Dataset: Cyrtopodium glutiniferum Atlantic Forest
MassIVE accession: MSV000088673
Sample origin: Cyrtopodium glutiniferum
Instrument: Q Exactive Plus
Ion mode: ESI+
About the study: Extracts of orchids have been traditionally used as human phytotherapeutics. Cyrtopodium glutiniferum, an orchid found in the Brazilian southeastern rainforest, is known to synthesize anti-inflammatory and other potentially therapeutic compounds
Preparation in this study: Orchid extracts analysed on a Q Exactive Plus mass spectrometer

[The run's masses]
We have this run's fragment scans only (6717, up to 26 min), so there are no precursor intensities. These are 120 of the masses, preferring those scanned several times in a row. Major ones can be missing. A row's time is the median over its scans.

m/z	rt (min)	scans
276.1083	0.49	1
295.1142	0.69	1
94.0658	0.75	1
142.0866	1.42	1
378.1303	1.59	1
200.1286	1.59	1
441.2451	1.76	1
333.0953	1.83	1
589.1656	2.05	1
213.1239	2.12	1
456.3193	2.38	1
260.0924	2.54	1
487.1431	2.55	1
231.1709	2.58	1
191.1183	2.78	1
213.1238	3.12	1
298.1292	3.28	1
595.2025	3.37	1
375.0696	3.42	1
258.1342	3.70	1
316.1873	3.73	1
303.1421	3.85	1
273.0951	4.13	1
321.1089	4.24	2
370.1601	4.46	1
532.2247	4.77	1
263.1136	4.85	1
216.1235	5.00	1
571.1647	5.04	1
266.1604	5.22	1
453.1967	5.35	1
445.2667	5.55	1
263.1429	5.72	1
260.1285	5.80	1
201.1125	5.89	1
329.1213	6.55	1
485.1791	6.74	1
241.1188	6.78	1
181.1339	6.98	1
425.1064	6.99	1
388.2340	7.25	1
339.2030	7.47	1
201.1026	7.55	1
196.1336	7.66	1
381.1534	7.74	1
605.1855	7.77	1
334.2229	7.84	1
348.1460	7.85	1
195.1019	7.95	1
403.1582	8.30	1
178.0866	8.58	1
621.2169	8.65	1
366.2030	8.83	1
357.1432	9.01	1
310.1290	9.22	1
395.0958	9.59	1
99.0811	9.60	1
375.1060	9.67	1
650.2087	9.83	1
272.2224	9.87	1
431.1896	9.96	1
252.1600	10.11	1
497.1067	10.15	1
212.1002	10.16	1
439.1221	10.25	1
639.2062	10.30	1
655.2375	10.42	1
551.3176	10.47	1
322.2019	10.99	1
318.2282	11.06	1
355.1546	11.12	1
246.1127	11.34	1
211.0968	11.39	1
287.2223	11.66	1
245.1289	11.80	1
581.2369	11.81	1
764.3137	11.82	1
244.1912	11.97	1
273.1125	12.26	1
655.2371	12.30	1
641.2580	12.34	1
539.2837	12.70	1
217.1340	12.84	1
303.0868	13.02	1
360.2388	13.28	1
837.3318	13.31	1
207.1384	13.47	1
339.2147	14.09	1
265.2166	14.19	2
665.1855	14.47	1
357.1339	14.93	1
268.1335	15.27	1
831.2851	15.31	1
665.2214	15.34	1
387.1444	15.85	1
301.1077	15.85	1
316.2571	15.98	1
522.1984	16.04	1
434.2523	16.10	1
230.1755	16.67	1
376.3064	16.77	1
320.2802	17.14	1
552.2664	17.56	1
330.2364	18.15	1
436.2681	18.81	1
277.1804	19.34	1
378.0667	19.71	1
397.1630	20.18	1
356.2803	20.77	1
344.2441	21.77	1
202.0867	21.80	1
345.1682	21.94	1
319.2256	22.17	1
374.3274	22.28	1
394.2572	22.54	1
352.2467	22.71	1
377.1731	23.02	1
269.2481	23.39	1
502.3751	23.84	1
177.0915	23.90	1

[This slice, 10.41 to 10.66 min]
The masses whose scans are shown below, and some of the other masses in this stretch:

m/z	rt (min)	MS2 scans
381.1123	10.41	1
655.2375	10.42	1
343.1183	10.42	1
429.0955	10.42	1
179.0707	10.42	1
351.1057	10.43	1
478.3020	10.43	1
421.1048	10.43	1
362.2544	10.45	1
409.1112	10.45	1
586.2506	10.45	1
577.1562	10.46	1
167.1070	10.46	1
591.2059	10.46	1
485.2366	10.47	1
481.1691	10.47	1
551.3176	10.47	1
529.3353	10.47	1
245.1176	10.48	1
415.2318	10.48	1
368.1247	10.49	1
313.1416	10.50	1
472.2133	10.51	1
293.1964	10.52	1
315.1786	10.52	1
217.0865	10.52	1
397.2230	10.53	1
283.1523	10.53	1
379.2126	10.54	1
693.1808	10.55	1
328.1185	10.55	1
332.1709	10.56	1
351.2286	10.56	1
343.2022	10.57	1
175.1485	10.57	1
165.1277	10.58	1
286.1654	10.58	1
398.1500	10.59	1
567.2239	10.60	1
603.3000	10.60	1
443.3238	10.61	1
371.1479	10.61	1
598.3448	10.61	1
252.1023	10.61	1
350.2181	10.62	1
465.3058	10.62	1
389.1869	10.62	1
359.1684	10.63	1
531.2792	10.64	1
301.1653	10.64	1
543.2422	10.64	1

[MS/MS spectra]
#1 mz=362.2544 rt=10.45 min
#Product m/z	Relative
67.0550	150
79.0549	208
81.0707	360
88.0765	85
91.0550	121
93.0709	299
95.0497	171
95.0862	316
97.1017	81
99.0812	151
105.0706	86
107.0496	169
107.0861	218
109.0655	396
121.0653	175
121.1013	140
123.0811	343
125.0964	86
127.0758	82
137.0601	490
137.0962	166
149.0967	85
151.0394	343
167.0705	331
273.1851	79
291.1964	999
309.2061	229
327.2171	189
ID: Ion C18H36NO6+, likely [M+NH4]+ of C18H32O6; structure open. (p = 0.95).
Fragment ions: 291.1964: C18H27O3+; 167.0705: C9H11O3+; 151.0394: C8H7O3+; 149.0967: C10H13O+; 137.0962: C9H13O+; 137.0601: C8H9O2+; 127.0758: C7H11O2+; 125.0964: C8H13O+; 123.0811: C8H11O+; 121.1013: C9H13+; 121.0653: C8H9O+; 109.0655: C7H9O+; 107.0861: C8H11+; 107.0496: C7H7O+; 105.0706: C8H9+; 99.0812: C6H11O+; 97.1017: C7H13+; 95.0862: C7H11+; 95.0497: C6H7O+; 93.0709: C7H9+; 91.0550: C7H7+; 81.0707: C6H9+; 79.0549: C6H7+; 67.0550: C5H7+
Possible structures for C18H32O6 [M+NH4]+ (probability): delta14-10-PhytoF, CCC(O)C=CC1OC(C(O)CCCCCCCC(=O)O)CC1O, p=0.12; delta14-9-PhytoF, CCC(O)C=CC(O)C1CC(O)C(CCCCCCCC(=O)O)O1, p=0.06; FA 18:2+4O, CCC(O)C1CC(O)C(C=CC(O)CCCCCCCC(=O)O)O1, p=0.06; delta10-13-PhytoF, CCC1OC(C(O)C=CC(O)CCCCCCCC(=O)O)CC1O, p=0.05; none of these, p=0.71

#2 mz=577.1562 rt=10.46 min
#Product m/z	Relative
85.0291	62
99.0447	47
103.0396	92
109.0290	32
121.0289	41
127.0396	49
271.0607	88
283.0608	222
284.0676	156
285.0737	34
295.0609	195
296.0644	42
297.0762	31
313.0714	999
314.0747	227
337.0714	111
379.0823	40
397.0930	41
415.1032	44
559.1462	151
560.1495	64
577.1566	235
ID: The ion is C27H29O14+.

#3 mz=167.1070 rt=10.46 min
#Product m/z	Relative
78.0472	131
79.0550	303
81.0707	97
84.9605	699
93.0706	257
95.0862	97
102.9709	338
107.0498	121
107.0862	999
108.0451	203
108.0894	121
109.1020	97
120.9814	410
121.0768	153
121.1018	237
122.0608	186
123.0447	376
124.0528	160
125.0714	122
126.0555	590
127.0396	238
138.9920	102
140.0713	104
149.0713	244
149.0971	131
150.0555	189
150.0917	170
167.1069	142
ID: Ion C10H15O2+, likely [M+H]+ of C10H14O2; structure open.

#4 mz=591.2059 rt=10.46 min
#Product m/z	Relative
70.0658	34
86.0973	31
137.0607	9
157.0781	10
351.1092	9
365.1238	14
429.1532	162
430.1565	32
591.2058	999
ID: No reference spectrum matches. No confident formula. Losses from the precursor: C6H10O5 to 429.1532. Small ions: 137.0607 C8H9O2+, 86.0973 C5H12N+, 70.0658 C4H8N+.

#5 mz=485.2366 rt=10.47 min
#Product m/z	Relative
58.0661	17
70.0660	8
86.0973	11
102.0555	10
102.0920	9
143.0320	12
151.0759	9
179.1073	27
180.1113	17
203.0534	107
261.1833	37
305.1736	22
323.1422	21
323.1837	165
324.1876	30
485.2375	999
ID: Ion C22H38NaO10+, likely [M+Na]+ of C22H38O10; structure open.

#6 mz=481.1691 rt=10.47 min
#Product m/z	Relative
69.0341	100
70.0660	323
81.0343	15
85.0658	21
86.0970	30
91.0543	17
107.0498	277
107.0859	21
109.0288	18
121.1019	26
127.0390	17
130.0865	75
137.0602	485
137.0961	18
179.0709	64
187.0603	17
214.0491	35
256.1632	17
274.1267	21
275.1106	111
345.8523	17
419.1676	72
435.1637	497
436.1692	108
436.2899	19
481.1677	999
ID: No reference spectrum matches. No confident formula. Small ions: 121.1019 C9H13+, 107.0498 C7H7O+, 86.0970 C5H12N+, 70.0660 C4H8N+, 69.0341 C4H5O+.

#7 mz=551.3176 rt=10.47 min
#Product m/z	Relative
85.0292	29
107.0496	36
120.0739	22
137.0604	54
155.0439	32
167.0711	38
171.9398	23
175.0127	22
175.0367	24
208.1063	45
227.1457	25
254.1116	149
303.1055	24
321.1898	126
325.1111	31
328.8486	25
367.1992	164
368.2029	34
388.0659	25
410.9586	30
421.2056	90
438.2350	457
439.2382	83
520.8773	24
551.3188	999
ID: Ion C24H44N6NaO7+, likely [M+Na]+ of C24H44N6O7; structure open. (p = 0.92). Class: Carboxylic acids and derivatives. Another ion of the same compound would help confirm this.
Fragment ions: 551.3188: C24H44N6NaO7+ precursor; 438.2350: C18H33N5NaO6+; 367.1992: C17H27N4O5+; 321.1898: C11H25N6O5+; 208.1063: C8H15N3NaO2+; 175.0127: C6H4N2NaO3+; 167.0711: C9H11O3+; 155.0439: C4H8N2NaO3+; 137.0604: C8H9O2+; 107.0496: C7H7O+; 85.0292: C4H5O2+

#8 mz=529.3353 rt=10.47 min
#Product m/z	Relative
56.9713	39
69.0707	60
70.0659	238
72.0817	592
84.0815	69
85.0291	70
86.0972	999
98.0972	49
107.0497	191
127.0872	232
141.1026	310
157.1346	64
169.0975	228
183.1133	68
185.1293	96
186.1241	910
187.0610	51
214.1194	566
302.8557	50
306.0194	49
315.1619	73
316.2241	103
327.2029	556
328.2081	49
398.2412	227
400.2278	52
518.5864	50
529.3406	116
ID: Comes out with scan 7, and the two masses fit one molecule, C24H44N6O7, as [M+Na]+ there and [M+H]+ here. So this ion is probably C24H45N6O7+.
Fragment ions: 529.3406: C24H45N6O7+ precursor; 398.2412: C18H32N5O5+; 316.2241: C15H30N3O4+; 214.1194: C9H16N3O3+; 187.0610: C8H11O5+; 186.1241: C8H16N3O2+; 185.1293: C9H17N2O2+; 183.1133: C9H15N2O2+; 169.0975: C8H13N2O2+; 157.1346: C8H17N2O+; 141.1026: C7H13N2O+; 127.0872: C6H11N2O+; 107.0497: C7H7O+; 98.0972: C6H12N+; 86.0972: C5H12N+; 85.0291: C4H5O2+; 84.0815: C5H10N+; 72.0817: C4H10N+; 70.0659: C4H8N+; 69.0707: C5H9+

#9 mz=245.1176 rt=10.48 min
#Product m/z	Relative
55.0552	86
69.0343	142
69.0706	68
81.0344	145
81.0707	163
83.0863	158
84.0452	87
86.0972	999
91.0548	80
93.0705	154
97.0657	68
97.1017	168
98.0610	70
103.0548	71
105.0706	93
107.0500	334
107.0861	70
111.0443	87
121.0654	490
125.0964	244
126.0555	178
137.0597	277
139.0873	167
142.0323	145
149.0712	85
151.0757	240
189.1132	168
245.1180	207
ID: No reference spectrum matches. No confident formula. Small ions: 139.0873 C7H11N2O+, 125.0964 C8H13O+, 121.0654 C8H9O+, 111.0443 C6H7O2+, 107.0861 C8H11+, 107.0500 C7H7O+, 105.0706 C8H9+, 103.0548 C8H7+, 98.0610 C5H8NO+, 97.1017 C7H13+, 97.0657 C6H9O+, 93.0705 C7H9+, 91.0548 C7H7+, 86.0972 C5H12N+, 84.0452 C4H6NO+, 83.0863 C6H11+, 81.0707 C6H9+, 81.0344 C5H5O+, 69.0706 C5H9+, 69.0343 C4H5O+.

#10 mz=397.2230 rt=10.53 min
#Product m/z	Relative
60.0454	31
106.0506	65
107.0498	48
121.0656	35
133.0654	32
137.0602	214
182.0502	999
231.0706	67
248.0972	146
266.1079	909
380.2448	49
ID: Best ion formula, uncertain: C21H33O7+. Another ion of the same compound would help confirm this. Much of the strong signal is not assigned to this ion.

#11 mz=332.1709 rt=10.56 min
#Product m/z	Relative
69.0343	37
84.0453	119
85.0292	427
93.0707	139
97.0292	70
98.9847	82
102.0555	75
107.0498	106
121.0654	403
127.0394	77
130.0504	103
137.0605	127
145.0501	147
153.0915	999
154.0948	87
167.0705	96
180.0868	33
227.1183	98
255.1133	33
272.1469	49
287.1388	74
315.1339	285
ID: Ion C15H26NO7+, likely [M+NH4]+ of C15H22O7; structure open. (p = 0.98).
Fragment ions: 167.0705: C9H11O3+; 153.0915: C9H13O2+; 145.0501: C6H9O4+; 137.0605: C8H9O2+; 127.0394: C6H7O3+; 121.0654: C8H9O+; 107.0498: C7H7O+; 97.0292: C5H5O2+; 93.0707: C7H9+; 85.0292: C4H5O2+

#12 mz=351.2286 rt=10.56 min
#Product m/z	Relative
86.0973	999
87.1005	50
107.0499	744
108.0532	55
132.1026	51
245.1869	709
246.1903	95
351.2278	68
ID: Ion C19H31N2O4+, likely [M+H]+ of C19H30N2O4; structure open. (p = 0.99). Class: Carboxylic acids and derivatives.
Fragment ions: 351.2278: C19H31N2O4+ precursor; 245.1869: C12H25N2O3+; 132.1026: C6H14NO2+; 107.0499: C7H7O+; 86.0973: C5H12N+

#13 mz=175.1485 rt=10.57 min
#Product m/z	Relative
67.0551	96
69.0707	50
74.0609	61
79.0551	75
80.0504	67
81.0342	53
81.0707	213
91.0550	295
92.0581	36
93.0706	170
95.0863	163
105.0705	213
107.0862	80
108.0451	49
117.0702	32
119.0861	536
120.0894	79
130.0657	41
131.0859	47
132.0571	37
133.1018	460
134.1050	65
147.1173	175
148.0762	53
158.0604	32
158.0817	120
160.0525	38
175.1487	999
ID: The ion is C13H19+. (p = 1.00).
Fragment ions: 175.1487: C13H19+ precursor; 147.1173: C11H15+ (loss of C2H4); 133.1018: C10H13+ (loss of C3H6); 131.0859: C10H11+ (loss of C3H8); 119.0861: C9H11+ (loss of C4H8); 117.0702: C9H9+ (loss of C4H10); 107.0862: C8H11+ (loss of C5H8); 105.0705: C8H9+ (loss of C5H10); 95.0863: C7H11+ (loss of C6H8); 93.0706: C7H9+ (loss of C6H10); 91.0550: C7H7+ (loss of C6H12); 81.0707: C6H9+ (loss of C7H10); 79.0551: C6H7+ (loss of C7H12); 69.0707: C5H9+; 67.0551: C5H7+

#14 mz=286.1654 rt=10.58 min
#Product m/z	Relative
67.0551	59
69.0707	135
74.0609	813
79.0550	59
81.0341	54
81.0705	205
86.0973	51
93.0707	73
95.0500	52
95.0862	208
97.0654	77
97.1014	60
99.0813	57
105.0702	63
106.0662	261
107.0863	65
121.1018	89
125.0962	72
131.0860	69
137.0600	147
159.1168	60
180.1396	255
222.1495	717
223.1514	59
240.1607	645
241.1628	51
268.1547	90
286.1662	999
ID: The ion is C14H24NO5+. (p = 0.99).
Fragment ions: 286.1662: C14H24NO5+ precursor; 240.1607: C13H22NO3+ (loss of CH2O2); 222.1495: C13H20NO2+ (loss of CH2O2 + H2O); 180.1396: C11H18NO+; 159.1168: C12H15+; 137.0600: C8H9O2+; 131.0860: C10H11+; 125.0962: C8H13O+; 121.1018: C9H13+; 107.0863: C8H11+; 106.0662: C7H8N+; 105.0702: C8H9+; 99.0813: C6H11O+; 97.1014: C7H13+; 97.0654: C6H9O+; 95.0862: C7H11+; 95.0500: C6H7O+; 93.0707: C7H9+; 86.0973: C5H12N+; 81.0705: C6H9+; 81.0341: C5H5O+; 79.0550: C6H7+; 74.0609: C3H8NO+; 69.0707: C5H9+; 67.0551: C5H7+

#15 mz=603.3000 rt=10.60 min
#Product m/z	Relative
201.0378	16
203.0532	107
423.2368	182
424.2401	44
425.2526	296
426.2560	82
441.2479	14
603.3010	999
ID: Ion C27H48NaO13+, likely [M+Na]+ of C27H48O13; structure open. (p = 0.96).
Fragment ions: 603.3010: C27H48NaO13+ precursor; 441.2479: C21H38NaO8+; 425.2526: C21H38NaO7+; 423.2368: C21H36NaO7+; 203.0532: C6H12NaO6+; 201.0378: C6H10NaO6+
Possible structures for C27H48O13 [M+Na]+ (probability): C=CC(C)(CCC=C(C)CCC(OC1OC(CO)C(O)C(O)C1O)C(C)(C)O)OC1OC(CO)C(O)C(O)C1O (in silico), p=0.13; C=CC(C)(CCC=C(C)CCC(O)C(C)(C)OC1OC(CO)C(O)C(O)C1O)OC1OC(CO)C(O)C(O)C1O (in silico), p=0.05; none of these, p=0.82

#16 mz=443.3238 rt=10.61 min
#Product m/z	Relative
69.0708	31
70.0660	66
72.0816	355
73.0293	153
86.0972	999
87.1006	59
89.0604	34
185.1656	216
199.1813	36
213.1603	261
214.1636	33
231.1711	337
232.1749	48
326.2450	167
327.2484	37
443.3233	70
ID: Ion C22H43N4O5+, likely [M+H]+ of C22H42N4O5; structure open. (p = 0.96).
Fragment ions: 443.3233: C22H43N4O5+ precursor; 326.2450: C17H32N3O3+; 231.1711: C11H23N2O3+; 213.1603: C11H21N2O2+; 185.1656: C10H21N2O+; 86.0972: C5H12N+; 73.0293: C3H5O2+; 72.0816: C4H10N+; 70.0660: C4H8N+
Possible structures for C22H42N4O5 [M+H]+ (probability): CC(C)CC(NC(=O)C(NC(=O)C(CC(C)C)NC(=O)C(N)C(C)C)C(C)C)C(=O)O, p=0.11; none of these, p=0.89

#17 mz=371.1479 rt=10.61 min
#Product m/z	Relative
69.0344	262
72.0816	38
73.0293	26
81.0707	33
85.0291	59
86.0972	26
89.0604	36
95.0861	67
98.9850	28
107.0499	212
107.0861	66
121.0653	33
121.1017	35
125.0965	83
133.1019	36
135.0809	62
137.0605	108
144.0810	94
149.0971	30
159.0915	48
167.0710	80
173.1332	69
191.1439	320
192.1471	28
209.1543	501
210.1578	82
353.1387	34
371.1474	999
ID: Ion C16H28KO7+, likely [M+K]+ of C16H28O7; structure open. Another ion of the same compound would help confirm this. (p = 0.82).
Fragment ions: 371.1474: C16H28KO7+ precursor; 353.1387: C16H26KO6+ (loss of H2O); 209.1543: C13H21O2+; 191.1439: C13H19O+; 173.1332: C13H17+; 167.0710: C9H11O3+; 149.0971: C10H13O+; 137.0605: C8H9O2+; 135.0809: C9H11O+; 133.1019: C10H13+; 125.0965: C8H13O+; 121.1017: C9H13+; 121.0653: C8H9O+; 107.0861: C8H11+; 107.0499: C7H7O+; 98.9850: C2H4KO2+; 95.0861: C7H11+; 89.0604: C4H9O2+; 85.0291: C4H5O2+; 81.0707: C6H9+; 73.0293: C3H5O2+; 69.0344: C4H5O+

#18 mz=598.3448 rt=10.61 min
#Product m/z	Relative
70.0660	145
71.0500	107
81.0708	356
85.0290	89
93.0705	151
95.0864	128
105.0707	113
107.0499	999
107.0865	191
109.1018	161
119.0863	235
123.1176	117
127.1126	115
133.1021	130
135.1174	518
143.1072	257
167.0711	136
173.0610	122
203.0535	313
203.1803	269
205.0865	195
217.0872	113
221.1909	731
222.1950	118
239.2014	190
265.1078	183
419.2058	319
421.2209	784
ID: Comes out with scan 15, and the two masses fit one molecule, C27H48O13, as [M+Na]+ there and [M+NH4]+ here. That would make the ion C27H52NO13+.
Fragment ions: 265.1078: C14H17O5+; 239.2014: C15H27O2+; 221.1909: C15H25O+; 217.0872: C13H13O3+; 205.0865: C12H13O3+; 203.1803: C15H23+; 173.0610: C11H9O2+; 167.0711: C9H11O3+; 143.1072: C8H15O2+; 135.1174: C10H15+; 133.1021: C10H13+; 127.1126: C8H15O+; 123.1176: C9H15+; 119.0863: C9H11+; 109.1018: C8H13+; 107.0865: C8H11+; 107.0499: C7H7O+; 105.0707: C8H9+; 95.0864: C7H11+; 93.0705: C7H9+; 85.0290: C4H5O2+; 81.0708: C6H9+; 71.0500: C4H7O+

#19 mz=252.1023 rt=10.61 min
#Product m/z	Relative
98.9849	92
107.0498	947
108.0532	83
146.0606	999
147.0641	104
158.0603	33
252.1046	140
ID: Ion C16H14NO2+, likely [M+H]+ of C16H13NO2; structure open. (p = 0.79).
Fragment ions: 252.1046: C16H14NO2+ precursor; 146.0606: C9H8NO+; 107.0498: C7H7O+
Possible structures for C16H13NO2 [M+H]+ (probability): 1-[(4-hydroxyphenyl)methyl]indole-3-carbaldehyde, O=Cc1cn(Cc2ccc(O)cc2)c2ccccc12, p=0.10; none of these, p=0.90

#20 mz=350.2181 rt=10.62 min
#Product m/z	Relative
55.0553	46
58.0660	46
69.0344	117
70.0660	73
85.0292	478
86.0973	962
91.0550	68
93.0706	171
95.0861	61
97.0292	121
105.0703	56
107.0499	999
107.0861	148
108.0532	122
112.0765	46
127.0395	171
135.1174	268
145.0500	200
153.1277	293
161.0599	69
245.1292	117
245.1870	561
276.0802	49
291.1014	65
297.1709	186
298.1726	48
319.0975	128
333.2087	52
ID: Elutes with scan 17, and together they fit one molecule, C16H28O7, as [M+K]+ there and [M+NH4]+ here. So this ion is probably C16H32NO7+.
Fragment ions: 297.1709: C16H25O5+ (loss of 2 H2O + NH3); 161.0599: C10H9O2+; 153.1277: C10H17O+; 145.0500: C6H9O4+; 135.1174: C10H15+; 127.0395: C6H7O3+; 107.0861: C8H11+; 107.0499: C7H7O+; 105.0703: C8H9+; 97.0292: C5H5O2+; 95.0861: C7H11+; 93.0706: C7H9+; 91.0550: C7H7+; 85.0292: C4H5O2+; 69.0344: C4H5O+; 55.0553: C4H7+

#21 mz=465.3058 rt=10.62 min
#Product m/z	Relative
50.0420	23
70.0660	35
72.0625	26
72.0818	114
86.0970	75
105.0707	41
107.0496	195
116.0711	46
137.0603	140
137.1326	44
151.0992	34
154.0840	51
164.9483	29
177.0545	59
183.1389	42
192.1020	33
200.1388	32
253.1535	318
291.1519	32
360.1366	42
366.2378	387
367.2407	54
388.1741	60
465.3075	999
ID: Elutes with scan 16, and the two masses fit one molecule, C22H42N4O5, as [M+H]+ there and [M+Na]+ here. That would make the ion C22H42N4NaO5+.
Fragment ions: 465.3075: C22H42N4NaO5+ precursor; 366.2378: C17H33N3NaO4+ (loss of C5H9NO); 253.1535: C11H22N2NaO3+; 200.1388: C7H19N3NaO2+; 183.1389: C11H19O2+; 177.0545: C8H7N3O2+•; 151.0992: C7H11N4+; 137.1326: C10H17+; 137.0603: C8H9O2+; 116.0711: C5H10NO2+; 107.0496: C7H7O+; 105.0707: C8H9+; 86.0970: C5H12N+; 72.0818: C4H10N+; 70.0660: C4H8N+

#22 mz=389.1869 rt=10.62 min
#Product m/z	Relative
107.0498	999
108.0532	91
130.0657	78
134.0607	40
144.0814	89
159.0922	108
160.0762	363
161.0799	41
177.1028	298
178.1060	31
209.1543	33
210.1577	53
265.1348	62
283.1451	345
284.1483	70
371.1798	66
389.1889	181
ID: Best ion formula, uncertain: C24H25N2O3+. (p = 0.65).
Fragment ions: 389.1889: C24H25N2O3+ precursor; 283.1451: C17H19N2O2+; 265.1348: C17H17N2O+; 177.1028: C10H13N2O+; 160.0762: C10H10NO+; 159.0922: C10H11N2+; 144.0814: C10H10N+; 134.0607: C8H8NO+; 130.0657: C9H8N+; 107.0498: C7H7O+

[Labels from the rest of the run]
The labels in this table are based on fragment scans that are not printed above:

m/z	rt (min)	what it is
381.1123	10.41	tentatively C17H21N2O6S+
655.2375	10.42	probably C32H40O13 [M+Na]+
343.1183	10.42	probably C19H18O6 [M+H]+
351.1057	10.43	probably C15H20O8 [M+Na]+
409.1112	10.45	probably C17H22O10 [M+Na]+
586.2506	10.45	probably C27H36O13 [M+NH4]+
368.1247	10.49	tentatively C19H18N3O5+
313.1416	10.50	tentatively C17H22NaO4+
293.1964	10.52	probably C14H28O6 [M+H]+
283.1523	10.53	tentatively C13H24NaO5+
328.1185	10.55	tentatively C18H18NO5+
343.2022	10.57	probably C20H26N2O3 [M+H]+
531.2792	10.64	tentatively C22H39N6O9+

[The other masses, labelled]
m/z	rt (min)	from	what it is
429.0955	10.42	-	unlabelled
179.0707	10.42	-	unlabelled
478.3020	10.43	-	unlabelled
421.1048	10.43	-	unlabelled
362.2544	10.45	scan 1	probably C18H32O6 [M+NH4]+
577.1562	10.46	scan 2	probably C27H29O14+
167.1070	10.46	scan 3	probably C10H14O2 [M+H]+
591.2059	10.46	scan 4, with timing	probably [M+Na]+ of the molecule that gives 586.2506 (C27H36O13)
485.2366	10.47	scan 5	probably C22H38O10 [M+Na]+
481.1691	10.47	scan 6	unlabelled
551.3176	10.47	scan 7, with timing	probably [M+Na]+ of the molecule that gives 529.3353 (C24H44N6O7)
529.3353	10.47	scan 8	probably C24H44N6O7 [M+H]+
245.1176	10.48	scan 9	unlabelled
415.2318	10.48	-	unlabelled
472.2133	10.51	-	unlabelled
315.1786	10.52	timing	probably [M+Na]+ of the molecule that gives 293.1964 (C14H28O6)
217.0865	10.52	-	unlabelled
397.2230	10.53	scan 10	tentatively C21H33O7+ (the spectrum may be mixed)
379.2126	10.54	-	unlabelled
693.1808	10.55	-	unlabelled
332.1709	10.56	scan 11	probably C15H22O7 [M+NH4]+
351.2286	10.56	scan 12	probably C19H30N2O4 [M+H]+
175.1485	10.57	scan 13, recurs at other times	C13H19+ (perhaps background, or a peak's tail)
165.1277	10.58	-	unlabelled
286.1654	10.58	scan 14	C14H24NO5+
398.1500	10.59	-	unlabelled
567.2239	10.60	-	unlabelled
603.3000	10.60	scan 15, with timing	probably [M+Na]+ of the molecule that gives 598.3448 (C27H48O13)
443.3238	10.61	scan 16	probably C22H42N4O5 [M+H]+
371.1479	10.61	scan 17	probably C16H28O7 [M+K]+
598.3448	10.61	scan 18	probably C27H48O13 [M+NH4]+
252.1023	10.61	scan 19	probably C16H13NO2 [M+H]+
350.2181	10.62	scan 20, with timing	probably [M+NH4]+ of the molecule that gives 371.1479 (C16H28O7)
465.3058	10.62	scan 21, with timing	probably [M+Na]+ of the molecule that gives 443.3238 (C22H42N4O5)
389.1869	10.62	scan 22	tentatively C24H25N2O3+
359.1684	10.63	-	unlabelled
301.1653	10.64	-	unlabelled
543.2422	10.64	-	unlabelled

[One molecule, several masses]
- At 10.45 min, 2 masses probably come from one molecule, C27H36O13: 586.2506 [M+NH4]+ and 591.2059 [M+Na]+.
- At 10.47 min, 2 masses probably come from one molecule, C24H44N6O7: 529.3353 [M+H]+ and 551.3176 [M+Na]+.
- At 10.52 min, 2 masses probably come from one molecule, C14H28O6: 293.1964 [M+H]+ and 315.1786 [M+Na]+.
- At 10.61 min, 2 masses probably come from one molecule, C22H42N4O5: 443.3238 [M+H]+ and 465.3058 [M+Na]+.
- At 10.61 min, 2 masses probably come from one molecule, C16H28O7: 371.1479 [M+K]+ and 350.2181 [M+NH4]+.
- At 10.61 min, 2 masses probably come from one molecule, C27H48O13: 598.3448 [M+NH4]+ and 603.3000 [M+Na]+.